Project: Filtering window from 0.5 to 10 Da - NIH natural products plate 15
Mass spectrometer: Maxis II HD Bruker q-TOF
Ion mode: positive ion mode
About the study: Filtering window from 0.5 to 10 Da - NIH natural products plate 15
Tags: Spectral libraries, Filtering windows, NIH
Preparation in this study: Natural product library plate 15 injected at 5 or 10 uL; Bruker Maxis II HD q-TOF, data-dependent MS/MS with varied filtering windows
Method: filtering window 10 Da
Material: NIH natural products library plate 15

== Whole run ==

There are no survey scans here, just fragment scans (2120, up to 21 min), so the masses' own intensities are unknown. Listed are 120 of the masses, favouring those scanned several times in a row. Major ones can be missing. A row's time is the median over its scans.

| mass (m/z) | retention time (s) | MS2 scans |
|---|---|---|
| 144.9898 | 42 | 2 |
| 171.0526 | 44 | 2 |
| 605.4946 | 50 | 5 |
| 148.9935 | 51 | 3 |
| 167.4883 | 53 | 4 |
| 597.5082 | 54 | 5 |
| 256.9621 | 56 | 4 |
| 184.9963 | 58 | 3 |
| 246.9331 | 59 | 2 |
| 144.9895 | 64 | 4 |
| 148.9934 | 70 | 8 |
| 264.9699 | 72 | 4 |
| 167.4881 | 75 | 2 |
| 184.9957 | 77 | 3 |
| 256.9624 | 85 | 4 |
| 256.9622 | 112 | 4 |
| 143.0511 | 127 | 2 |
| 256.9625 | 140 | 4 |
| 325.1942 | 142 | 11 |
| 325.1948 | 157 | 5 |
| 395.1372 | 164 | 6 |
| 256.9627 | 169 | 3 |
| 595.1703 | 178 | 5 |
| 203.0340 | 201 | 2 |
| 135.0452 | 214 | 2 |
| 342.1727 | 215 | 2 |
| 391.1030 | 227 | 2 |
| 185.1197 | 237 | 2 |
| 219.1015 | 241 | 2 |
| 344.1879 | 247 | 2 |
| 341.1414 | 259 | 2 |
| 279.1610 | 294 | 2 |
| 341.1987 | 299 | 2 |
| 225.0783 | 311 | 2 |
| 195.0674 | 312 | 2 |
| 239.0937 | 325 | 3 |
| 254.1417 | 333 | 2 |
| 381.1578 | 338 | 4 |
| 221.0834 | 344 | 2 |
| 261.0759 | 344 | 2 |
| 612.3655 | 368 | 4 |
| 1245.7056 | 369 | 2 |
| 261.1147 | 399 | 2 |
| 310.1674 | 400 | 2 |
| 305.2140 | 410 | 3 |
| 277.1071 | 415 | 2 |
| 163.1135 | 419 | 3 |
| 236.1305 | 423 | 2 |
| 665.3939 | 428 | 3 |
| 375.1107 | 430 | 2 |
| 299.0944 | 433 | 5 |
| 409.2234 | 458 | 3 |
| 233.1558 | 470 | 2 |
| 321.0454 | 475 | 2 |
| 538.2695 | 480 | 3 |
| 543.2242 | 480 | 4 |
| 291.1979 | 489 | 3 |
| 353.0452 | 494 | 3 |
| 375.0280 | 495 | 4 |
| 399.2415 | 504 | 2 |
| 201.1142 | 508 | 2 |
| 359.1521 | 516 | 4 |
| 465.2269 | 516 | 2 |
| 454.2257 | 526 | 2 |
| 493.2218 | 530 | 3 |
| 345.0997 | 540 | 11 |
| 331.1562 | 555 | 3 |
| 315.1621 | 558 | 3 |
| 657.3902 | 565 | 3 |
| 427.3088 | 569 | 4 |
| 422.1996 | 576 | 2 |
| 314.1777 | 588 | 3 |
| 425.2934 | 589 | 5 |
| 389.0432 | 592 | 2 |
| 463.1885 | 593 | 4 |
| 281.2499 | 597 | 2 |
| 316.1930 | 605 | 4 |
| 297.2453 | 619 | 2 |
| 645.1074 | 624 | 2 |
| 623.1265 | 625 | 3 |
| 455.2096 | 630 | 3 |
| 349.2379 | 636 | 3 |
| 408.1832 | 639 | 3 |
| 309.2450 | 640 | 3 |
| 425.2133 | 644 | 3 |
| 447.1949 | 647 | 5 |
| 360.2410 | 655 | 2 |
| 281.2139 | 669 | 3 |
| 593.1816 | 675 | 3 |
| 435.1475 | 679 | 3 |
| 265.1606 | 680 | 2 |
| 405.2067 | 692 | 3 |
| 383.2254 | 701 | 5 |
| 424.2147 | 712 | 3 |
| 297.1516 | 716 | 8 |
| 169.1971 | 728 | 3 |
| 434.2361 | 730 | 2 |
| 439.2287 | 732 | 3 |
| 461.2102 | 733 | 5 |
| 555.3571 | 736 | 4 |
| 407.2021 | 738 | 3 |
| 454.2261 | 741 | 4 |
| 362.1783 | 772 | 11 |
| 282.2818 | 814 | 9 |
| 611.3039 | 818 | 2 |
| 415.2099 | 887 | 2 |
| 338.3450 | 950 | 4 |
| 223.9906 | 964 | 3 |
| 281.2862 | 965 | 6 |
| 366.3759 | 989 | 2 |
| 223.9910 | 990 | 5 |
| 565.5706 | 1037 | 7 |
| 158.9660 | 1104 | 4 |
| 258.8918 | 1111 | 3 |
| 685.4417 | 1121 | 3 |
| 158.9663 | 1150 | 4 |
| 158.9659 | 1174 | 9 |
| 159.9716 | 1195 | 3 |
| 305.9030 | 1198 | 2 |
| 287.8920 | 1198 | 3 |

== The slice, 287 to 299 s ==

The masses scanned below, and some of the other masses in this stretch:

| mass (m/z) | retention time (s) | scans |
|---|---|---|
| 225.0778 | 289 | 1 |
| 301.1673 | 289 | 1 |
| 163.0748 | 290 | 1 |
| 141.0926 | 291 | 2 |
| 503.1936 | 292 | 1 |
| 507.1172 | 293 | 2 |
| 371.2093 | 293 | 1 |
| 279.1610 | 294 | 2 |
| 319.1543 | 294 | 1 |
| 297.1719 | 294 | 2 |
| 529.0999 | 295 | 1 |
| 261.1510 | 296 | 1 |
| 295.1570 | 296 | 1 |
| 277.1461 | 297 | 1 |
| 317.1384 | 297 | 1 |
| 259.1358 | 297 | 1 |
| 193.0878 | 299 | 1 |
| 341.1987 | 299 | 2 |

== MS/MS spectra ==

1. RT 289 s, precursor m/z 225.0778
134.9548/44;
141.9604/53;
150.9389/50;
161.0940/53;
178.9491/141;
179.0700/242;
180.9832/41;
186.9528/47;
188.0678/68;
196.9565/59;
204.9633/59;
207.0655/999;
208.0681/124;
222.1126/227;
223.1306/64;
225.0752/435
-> Likely formula C11H12O5 ([M+H]+, ion C11H13O5+). (p = 0.84).
Chance of each structure for C11H12O5 [M+H]+: Sinapic acid, COc1cc(C=CC(=O)O)cc(OC)c1O 0.10; Convolvulopyrone, COc1cc(C=C(C)C(=O)O)oc(=O)c1C 0.03; other 0.87
Peak assignments: 225.0752 = C11H13O5+ precursor; 207.0655 = C11H11O4+ (H2O lost); 179.0700 = C10H11O3+ (CH2O2 lost)

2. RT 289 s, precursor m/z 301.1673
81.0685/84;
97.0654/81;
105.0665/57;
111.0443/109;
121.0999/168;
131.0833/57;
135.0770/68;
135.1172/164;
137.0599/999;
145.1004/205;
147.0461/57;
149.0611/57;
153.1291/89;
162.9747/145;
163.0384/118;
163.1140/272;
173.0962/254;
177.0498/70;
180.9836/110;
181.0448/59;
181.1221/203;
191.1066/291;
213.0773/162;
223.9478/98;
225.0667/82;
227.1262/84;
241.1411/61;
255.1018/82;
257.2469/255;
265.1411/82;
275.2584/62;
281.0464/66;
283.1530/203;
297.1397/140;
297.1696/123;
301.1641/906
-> Ranked ion formulas (unconfirmed): C15H25O6+, score 0.84. Top candidate: [M+H]+ of C15H24O6. If C15H25O6+: assigned ions: 213.0773 C10H13O5+, 191.1066 C12H15O2+, 181.1221 C11H17O2+, 173.0962 C12H13O+, 163.0384 C9H7O3+, 137.0599 C8H9O2+, 135.1172 C10H15+, 111.0443 C6H7O2+, 97.0654 C6H9O+.

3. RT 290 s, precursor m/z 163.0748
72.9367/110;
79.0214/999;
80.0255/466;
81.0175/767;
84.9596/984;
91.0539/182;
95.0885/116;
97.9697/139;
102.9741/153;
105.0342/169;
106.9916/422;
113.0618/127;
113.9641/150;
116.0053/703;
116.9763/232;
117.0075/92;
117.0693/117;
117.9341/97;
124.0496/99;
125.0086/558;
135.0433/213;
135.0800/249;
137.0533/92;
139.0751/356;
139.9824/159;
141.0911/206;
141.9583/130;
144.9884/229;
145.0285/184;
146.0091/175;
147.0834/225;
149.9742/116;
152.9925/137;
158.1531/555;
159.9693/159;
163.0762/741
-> Precursor loses CO to 135.0800, C2H4 to 135.0433, CH2O2 to 117.0693. Fragments with one fitting formula: 117.0693 C9H9+, 91.0539 C7H7+. Possible markers: 91.0539 (benzyl or tropylium).

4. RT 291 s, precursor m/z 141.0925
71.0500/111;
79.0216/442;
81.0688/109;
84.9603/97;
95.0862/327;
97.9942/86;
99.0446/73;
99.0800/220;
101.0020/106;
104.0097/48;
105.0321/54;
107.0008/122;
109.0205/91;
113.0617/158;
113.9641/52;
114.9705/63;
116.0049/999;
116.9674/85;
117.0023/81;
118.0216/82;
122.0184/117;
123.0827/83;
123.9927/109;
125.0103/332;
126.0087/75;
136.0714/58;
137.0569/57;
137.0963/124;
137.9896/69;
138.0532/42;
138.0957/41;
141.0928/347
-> Tentative composition C8H13O2+. This scan alone may not settle the call. Some main peaks are unassigned, so the spectrum may be mixed.

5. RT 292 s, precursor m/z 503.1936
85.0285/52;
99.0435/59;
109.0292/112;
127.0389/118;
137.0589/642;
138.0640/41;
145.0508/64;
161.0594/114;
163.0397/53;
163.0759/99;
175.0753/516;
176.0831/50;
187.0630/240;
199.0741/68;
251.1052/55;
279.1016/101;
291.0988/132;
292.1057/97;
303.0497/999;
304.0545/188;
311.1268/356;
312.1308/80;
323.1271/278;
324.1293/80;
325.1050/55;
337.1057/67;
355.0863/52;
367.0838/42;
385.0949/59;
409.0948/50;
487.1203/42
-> Composition C26H31O10+; not identified further. (p = 0.95).
Chance of each structure for C26H32O11 [M+H-H2O]+: Dehydrodiconiferyl alcohol 4-O-beta-D-glucopyranoside, COc1cc(C2Oc3c(OC)cc(C=CCO)cc3C2CO)ccc1OC1OC(CO)C(O)C(O)C1O 0.16; other 0.84
Peak assignments: 323.1271 = C20H19O4+ (C6H12O6 lost); 311.1268 = C19H19O4+ (C7H12O6 lost); 303.0497 = C15H11O7+; 279.1016 = C18H15O3+; 175.0753 = C11H11O2+; 163.0759 = C10H11O2+; 163.0397 = C9H7O3+; 161.0594 = C10H9O2+; 127.0389 = C6H7O3+; 109.0292 = C6H5O2+; 99.0435 = C5H7O2+; 85.0285 = C4H5O2+

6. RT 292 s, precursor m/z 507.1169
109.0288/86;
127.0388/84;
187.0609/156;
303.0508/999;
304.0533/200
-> Level 2: Quercetin-3-O-glucosyl-6''-acetate | C23H22O13 | [M+H]+ | CC(=O)OCC1OC(Oc2c(-c3ccc(O)c(O)c3)oc3cc(O)cc(O)c3c2=O)C(O)C(O)C1O A positional isomer or stereoisomer could give the same spectrum. Belongs to Phenylpropanoids and polyketides / Flavonoids.
Peak assignments: 303.0508 = C15H11O7+; 187.0609 = C8H11O5+; 127.0388 = C6H7O3+; 109.0288 = C6H5O2+

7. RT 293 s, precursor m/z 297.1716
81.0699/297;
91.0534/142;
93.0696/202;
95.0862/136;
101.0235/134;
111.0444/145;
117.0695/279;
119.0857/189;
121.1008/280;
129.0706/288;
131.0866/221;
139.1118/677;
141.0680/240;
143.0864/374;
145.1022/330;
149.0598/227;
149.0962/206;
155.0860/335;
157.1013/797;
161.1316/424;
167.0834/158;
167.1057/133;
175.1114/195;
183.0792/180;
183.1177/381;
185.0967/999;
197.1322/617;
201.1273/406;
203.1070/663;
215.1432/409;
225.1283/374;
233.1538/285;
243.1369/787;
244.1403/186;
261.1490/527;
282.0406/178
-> Likely formula C16H24O5 ([M+H]+, ion C16H25O5+). (p = 0.89).
Chance of each structure for C16H24O5 [M+H]+: CC(=O)CCCC=CC1CC(O)CC1C(O)C=CC(=O)O 0.17; CC(=O)CCCCC(O)C1CCC2=C(O1)C(O)CCC2=O 0.06; other 0.77
Peak assignments: 261.1490 = C16H21O3+ (2 H2O lost); 233.1538 = C15H21O2+ (CH2O2 + H2O lost); 225.1283 = C16H17O+; 215.1432 = C15H19O+; 203.1070 = C13H15O2+; 201.1273 = C14H17O+; 197.1322 = C15H17+; 185.0967 = C13H13O+; 183.1177 = C14H15+; 175.1114 = C12H15O+ (C4H10O4 lost); 157.1013 = C12H13+; 155.0860 = C12H11+; 149.0962 = C10H13O+ (C6H12O4 lost); 149.0598 = C9H9O2+ (C7H16O3 lost); 145.1022 = C11H13+ (C5H12O5 lost); 143.0864 = C11H11+; 139.1118 = C9H15O+ (C7H10O4 lost); 131.0866 = C10H11+ (C6H14O5 lost); 129.0706 = C10H9+; 121.1008 = C9H13+ (C7H12O5 lost); 119.0857 = C9H11+ (C7H14O5 lost); 117.0695 = C9H9+ (C7H16O5 lost); 111.0444 = C6H7O2+ (C10H18O3 lost); 101.0235 = C4H5O3+ (C12H20O2 lost); 95.0862 = C7H11+; 93.0696 = C7H9+; 81.0699 = C6H9+

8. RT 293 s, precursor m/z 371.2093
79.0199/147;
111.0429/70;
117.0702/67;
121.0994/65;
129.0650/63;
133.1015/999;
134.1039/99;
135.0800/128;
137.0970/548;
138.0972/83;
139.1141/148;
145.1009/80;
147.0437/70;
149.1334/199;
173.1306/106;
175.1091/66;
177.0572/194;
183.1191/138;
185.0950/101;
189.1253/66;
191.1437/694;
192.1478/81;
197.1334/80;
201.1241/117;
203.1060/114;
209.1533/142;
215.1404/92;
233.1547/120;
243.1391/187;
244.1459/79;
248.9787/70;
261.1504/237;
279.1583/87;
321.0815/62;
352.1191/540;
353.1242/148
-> Composition C19H31O7+; not identified further. (p = 0.96).
Peak assignments: 279.1583 = C16H23O4+ (C3H8O3 lost); 261.1504 = C16H21O3+; 243.1391 = C16H19O2+; 233.1547 = C15H21O2+ (C4H10O5 lost); 209.1533 = C13H21O2+ (C6H10O5 lost); 197.1334 = C15H17+; 191.1437 = C13H19O+ (C6H12O6 lost); 149.1334 = C11H17+; 147.0437 = C9H7O2+; 145.1009 = C11H13+; 137.0970 = C9H13O+; 135.0800 = C9H11O+; 133.1015 = C10H13+; 117.0702 = C9H9+

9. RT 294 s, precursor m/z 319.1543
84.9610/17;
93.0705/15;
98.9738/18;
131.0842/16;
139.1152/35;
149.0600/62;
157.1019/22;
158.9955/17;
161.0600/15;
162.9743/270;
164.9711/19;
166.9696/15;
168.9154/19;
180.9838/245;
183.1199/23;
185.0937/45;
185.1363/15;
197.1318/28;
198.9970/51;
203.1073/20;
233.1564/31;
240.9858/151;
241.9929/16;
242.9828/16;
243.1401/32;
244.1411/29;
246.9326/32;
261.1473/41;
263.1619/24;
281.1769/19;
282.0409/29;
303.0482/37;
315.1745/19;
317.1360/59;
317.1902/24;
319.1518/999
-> Elutes with scan 7, and together they fit one molecule, C16H24O5, as [M+H]+ there and [M+Na]+ here. So this ion is probably C16H24NaO5+.

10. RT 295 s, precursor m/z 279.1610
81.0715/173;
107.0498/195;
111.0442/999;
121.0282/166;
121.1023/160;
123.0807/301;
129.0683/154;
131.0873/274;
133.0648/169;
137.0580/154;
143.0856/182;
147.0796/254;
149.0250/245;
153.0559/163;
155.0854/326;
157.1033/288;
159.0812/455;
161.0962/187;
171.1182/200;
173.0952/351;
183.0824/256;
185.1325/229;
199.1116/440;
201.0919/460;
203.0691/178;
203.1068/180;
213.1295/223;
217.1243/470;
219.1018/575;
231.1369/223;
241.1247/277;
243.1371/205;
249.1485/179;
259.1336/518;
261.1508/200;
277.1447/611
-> Elutes with scan 7, and together they fit one molecule, C16H24O5, as [M+H]+ there and [M+H-H2O]+ here. The ion is then C16H23O4+.

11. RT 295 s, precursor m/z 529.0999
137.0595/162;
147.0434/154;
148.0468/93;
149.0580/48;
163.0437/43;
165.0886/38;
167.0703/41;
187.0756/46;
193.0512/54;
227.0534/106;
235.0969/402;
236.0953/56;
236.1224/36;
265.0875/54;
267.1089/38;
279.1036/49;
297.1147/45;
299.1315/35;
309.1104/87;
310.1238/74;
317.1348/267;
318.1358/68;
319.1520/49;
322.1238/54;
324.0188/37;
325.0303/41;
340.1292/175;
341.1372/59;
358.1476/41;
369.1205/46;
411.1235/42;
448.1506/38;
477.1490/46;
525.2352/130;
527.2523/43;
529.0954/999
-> Comes out with scan 6, and together they fit one molecule, C23H22O13, as [M+H]+ there and [M+Na]+ here. The ion is then C23H22NaO13+.

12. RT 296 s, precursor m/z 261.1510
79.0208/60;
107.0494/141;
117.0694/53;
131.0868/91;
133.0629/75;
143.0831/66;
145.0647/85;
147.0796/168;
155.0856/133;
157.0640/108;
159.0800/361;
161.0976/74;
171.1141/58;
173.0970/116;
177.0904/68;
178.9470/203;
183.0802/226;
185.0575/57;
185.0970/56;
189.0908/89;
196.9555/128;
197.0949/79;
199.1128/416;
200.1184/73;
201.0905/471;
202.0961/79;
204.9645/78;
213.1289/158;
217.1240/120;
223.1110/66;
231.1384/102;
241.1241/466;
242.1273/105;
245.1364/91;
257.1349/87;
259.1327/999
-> Tentative composition C16H21O3+.

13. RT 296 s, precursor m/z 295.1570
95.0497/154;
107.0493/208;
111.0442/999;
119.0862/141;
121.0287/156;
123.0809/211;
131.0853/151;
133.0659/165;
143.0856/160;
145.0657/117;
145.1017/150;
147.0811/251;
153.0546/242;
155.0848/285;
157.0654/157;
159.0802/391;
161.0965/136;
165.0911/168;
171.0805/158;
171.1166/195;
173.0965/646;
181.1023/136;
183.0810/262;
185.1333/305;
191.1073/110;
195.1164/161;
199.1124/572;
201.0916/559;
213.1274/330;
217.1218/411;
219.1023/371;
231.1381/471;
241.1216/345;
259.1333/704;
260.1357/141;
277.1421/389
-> Tentatively CC(=O)CCCC=CC1CC(=O)CC1C(O)C=CC(=O)O (C16H22O5, [M+H]+). (p = 0.54).
Chance of each structure for C16H22O5 [M+H]+: CC(=O)CCCC=CC1CC(=O)CC1C(O)C=CC(=O)O 0.54; other 0.46
Peak assignments: 259.1333 = C16H19O3+ (2 H2O lost); 241.1216 = C16H17O2+ (3 H2O lost); 231.1381 = C15H19O2+ (CH2O2 + H2O lost); 219.1023 = C13H15O3+ (C3H8O2 lost); 217.1218 = C14H17O2+ (C2H6O3 lost); 213.1274 = C15H17O+; 201.0916 = C13H13O2+; 199.1124 = C14H15O+; 195.1164 = C15H15+; 191.1073 = C12H15O2+ (C4H8O3 lost); 185.1333 = C14H17+ (C2H6O5 lost); 183.0810 = C13H11O+; 181.1023 = C14H13+; 173.0965 = C12H13O+ (C4H10O4 lost); 171.1166 = C13H15+ (C3H8O5 lost); 165.0911 = C10H13O2+ (C6H10O3 lost); 161.0965 = C11H13O+ (C5H10O4 lost); 159.0802 = C11H11O+ (C5H12O4 lost); 157.0654 = C11H9O+; 153.0546 = C8H9O3+ (C8H14O2 lost); 147.0811 = C10H11O+ (C6H12O4 lost); 145.1017 = C11H13+ (C5H10O5 lost); 145.0657 = C10H9O+ (C6H14O4 lost); 143.0856 = C11H11+ (C5H12O5 lost); 133.0659 = C9H9O+ (C7H14O4 lost); 131.0853 = C10H11+ (C6H12O5 lost); 123.0809 = C8H11O+ (C8H12O4 lost); 121.0287 = C7H5O2+ (C9H18O3 lost); 119.0862 = C9H11+ (C7H12O5 lost); 111.0442 = C6H7O2+ (C10H16O3 lost); 107.0493 = C7H7O+ (C9H16O4 lost); 95.0497 = C6H7O+

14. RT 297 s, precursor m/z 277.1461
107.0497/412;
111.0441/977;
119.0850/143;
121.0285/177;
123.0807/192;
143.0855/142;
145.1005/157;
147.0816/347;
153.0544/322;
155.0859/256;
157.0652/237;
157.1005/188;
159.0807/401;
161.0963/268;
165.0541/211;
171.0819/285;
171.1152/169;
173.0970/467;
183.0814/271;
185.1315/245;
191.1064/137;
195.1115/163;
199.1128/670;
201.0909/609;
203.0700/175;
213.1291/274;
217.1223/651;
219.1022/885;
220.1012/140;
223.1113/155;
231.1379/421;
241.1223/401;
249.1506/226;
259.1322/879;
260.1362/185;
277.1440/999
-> Appears at about the same time as scan 13, and together they fit one molecule, C16H22O5, as [M+H]+ there and [M+H-H2O]+ here. The ion is then C16H21O4+.
Peak assignments: 277.1440 = C16H21O4+ precursor; 259.1322 = C16H19O3+ (H2O lost); 241.1223 = C16H17O2+ (2 H2O lost); 231.1379 = C15H19O2+ (CH2O2 lost); 223.1113 = C16H15O+ (3 H2O lost); 219.1022 = C13H15O3+ (C3H6O lost); 217.1223 = C14H17O2+ (C2H4O2 lost); 203.0700 = C12H11O3+ (C4H10O lost); 201.0909 = C13H13O2+ (C3H8O2 lost); 199.1128 = C14H15O+ (C2H6O3 lost); 191.1064 = C12H15O2+ (C4H6O2 lost); 183.0814 = C13H11O+; 173.0970 = C12H13O+ (C4H8O3 lost); 165.0541 = C9H9O3+ (C7H12O lost); 161.0963 = C11H13O+ (C5H8O3 lost); 159.0807 = C11H11O+ (C5H10O3 lost); 157.1005 = C12H13+ (C4H8O4 lost); 157.0652 = C11H9O+ (C5H12O3 lost); 155.0859 = C12H11+ (C4H10O4 lost); 153.0544 = C8H9O3+ (C8H12O lost); 147.0816 = C10H11O+ (C6H10O3 lost); 145.1005 = C11H13+ (C5H8O4 lost); 143.0855 = C11H11+ (C5H10O4 lost); 123.0807 = C8H11O+ (C8H10O3 lost); 121.0285 = C7H5O2+ (C9H16O2 lost); 119.0850 = C9H11+ (C7H10O4 lost); 111.0441 = C6H7O2+ (C10H14O2 lost); 107.0497 = C7H7O+ (C9H14O3 lost)

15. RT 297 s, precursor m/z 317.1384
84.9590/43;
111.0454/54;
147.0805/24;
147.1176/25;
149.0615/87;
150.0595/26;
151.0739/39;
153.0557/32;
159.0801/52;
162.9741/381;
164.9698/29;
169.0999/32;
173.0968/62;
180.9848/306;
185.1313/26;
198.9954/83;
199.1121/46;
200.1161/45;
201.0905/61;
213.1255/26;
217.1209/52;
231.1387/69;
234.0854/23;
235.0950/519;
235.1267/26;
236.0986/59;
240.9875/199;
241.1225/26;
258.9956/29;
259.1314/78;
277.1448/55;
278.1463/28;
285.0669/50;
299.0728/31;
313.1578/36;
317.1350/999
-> Elutes with scan 13, and the two masses fit one molecule, C16H22O5, as [M+H]+ there and [M+Na]+ here. So this ion is probably C16H22NaO5+.

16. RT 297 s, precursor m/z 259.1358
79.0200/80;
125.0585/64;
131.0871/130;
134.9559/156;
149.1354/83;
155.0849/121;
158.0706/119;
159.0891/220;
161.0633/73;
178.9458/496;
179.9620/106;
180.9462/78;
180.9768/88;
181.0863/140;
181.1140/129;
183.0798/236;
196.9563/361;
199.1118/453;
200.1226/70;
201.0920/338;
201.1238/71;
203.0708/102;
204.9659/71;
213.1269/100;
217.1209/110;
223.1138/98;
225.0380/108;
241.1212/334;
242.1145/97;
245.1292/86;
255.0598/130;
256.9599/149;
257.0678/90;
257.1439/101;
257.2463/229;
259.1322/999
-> Composition C16H19O3+; not identified further. This scan alone may not settle the call.

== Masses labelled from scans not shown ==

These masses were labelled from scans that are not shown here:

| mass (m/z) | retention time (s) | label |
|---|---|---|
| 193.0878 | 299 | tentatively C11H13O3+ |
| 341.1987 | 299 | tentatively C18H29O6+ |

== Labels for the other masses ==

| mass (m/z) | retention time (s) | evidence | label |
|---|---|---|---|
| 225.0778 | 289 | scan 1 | probably C11H12O5 [M+H]+ |
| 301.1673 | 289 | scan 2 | unlabelled |
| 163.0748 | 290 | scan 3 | unlabelled |
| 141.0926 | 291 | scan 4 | tentatively C8H13O2+ (the spectrum may be mixed) |
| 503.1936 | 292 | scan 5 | C26H31O10+ |
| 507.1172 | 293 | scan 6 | putatively Quercetin-3-O-glucosyl-6''-acetate or an isomer, C23H22O13 [M+H]+ |
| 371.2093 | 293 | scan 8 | C19H31O7+ |
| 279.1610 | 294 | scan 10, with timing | probably [M+H-H2O]+ of the molecule that gives 297.1719 (C16H24O5) |
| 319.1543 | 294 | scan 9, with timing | probably [M+Na]+ of the molecule that gives 297.1719 (C16H24O5) |
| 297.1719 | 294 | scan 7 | probably C16H24O5 [M+H]+ |
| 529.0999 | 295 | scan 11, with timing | probably [M+Na]+ of the molecule that gives 507.1172 (putatively Quercetin-3-O-glucosyl-6''-acetate or an isomer) |
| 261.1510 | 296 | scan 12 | tentatively C16H21O3+ |
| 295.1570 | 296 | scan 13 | tentatively CC(=O)CCCC=CC1CC(=O)CC1C(O)C=CC(=O)O, C16H22O5 [M+H]+ |
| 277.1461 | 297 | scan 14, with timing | probably [M+H-H2O]+ of the molecule that gives 295.1570 (tentatively CC(=O)CCCC=CC1CC(=O)CC1C(O)C=CC(=O)O) |
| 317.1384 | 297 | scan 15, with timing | probably [M+Na]+ of the molecule that gives 295.1570 (tentatively CC(=O)CCCC=CC1CC(=O)CC1C(O)C=CC(=O)O) |
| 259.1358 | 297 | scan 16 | probably C16H19O3+ |

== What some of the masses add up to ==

- At 293 s, 2 masses probably come from one molecule, putatively Quercetin-3-O-glucosyl-6''-acetate or an isomer (C23H22O13): 507.1172 [M+H]+ and 529.0999 [M+Na]+.
- At 294 s, 3 masses probably come from one molecule, C16H24O5: 297.1719 [M+H]+, 319.1543 [M+Na]+ and 279.1610 [M+H-H2O]+.
- At 296 s, 3 masses probably come from one molecule, tentatively CC(=O)CCCC=CC1CC(=O)CC1C(O)C=CC(=O)O (C16H22O5): 295.1570 [M+H]+, 317.1384 [M+Na]+ and 277.1461 [M+H-H2O]+.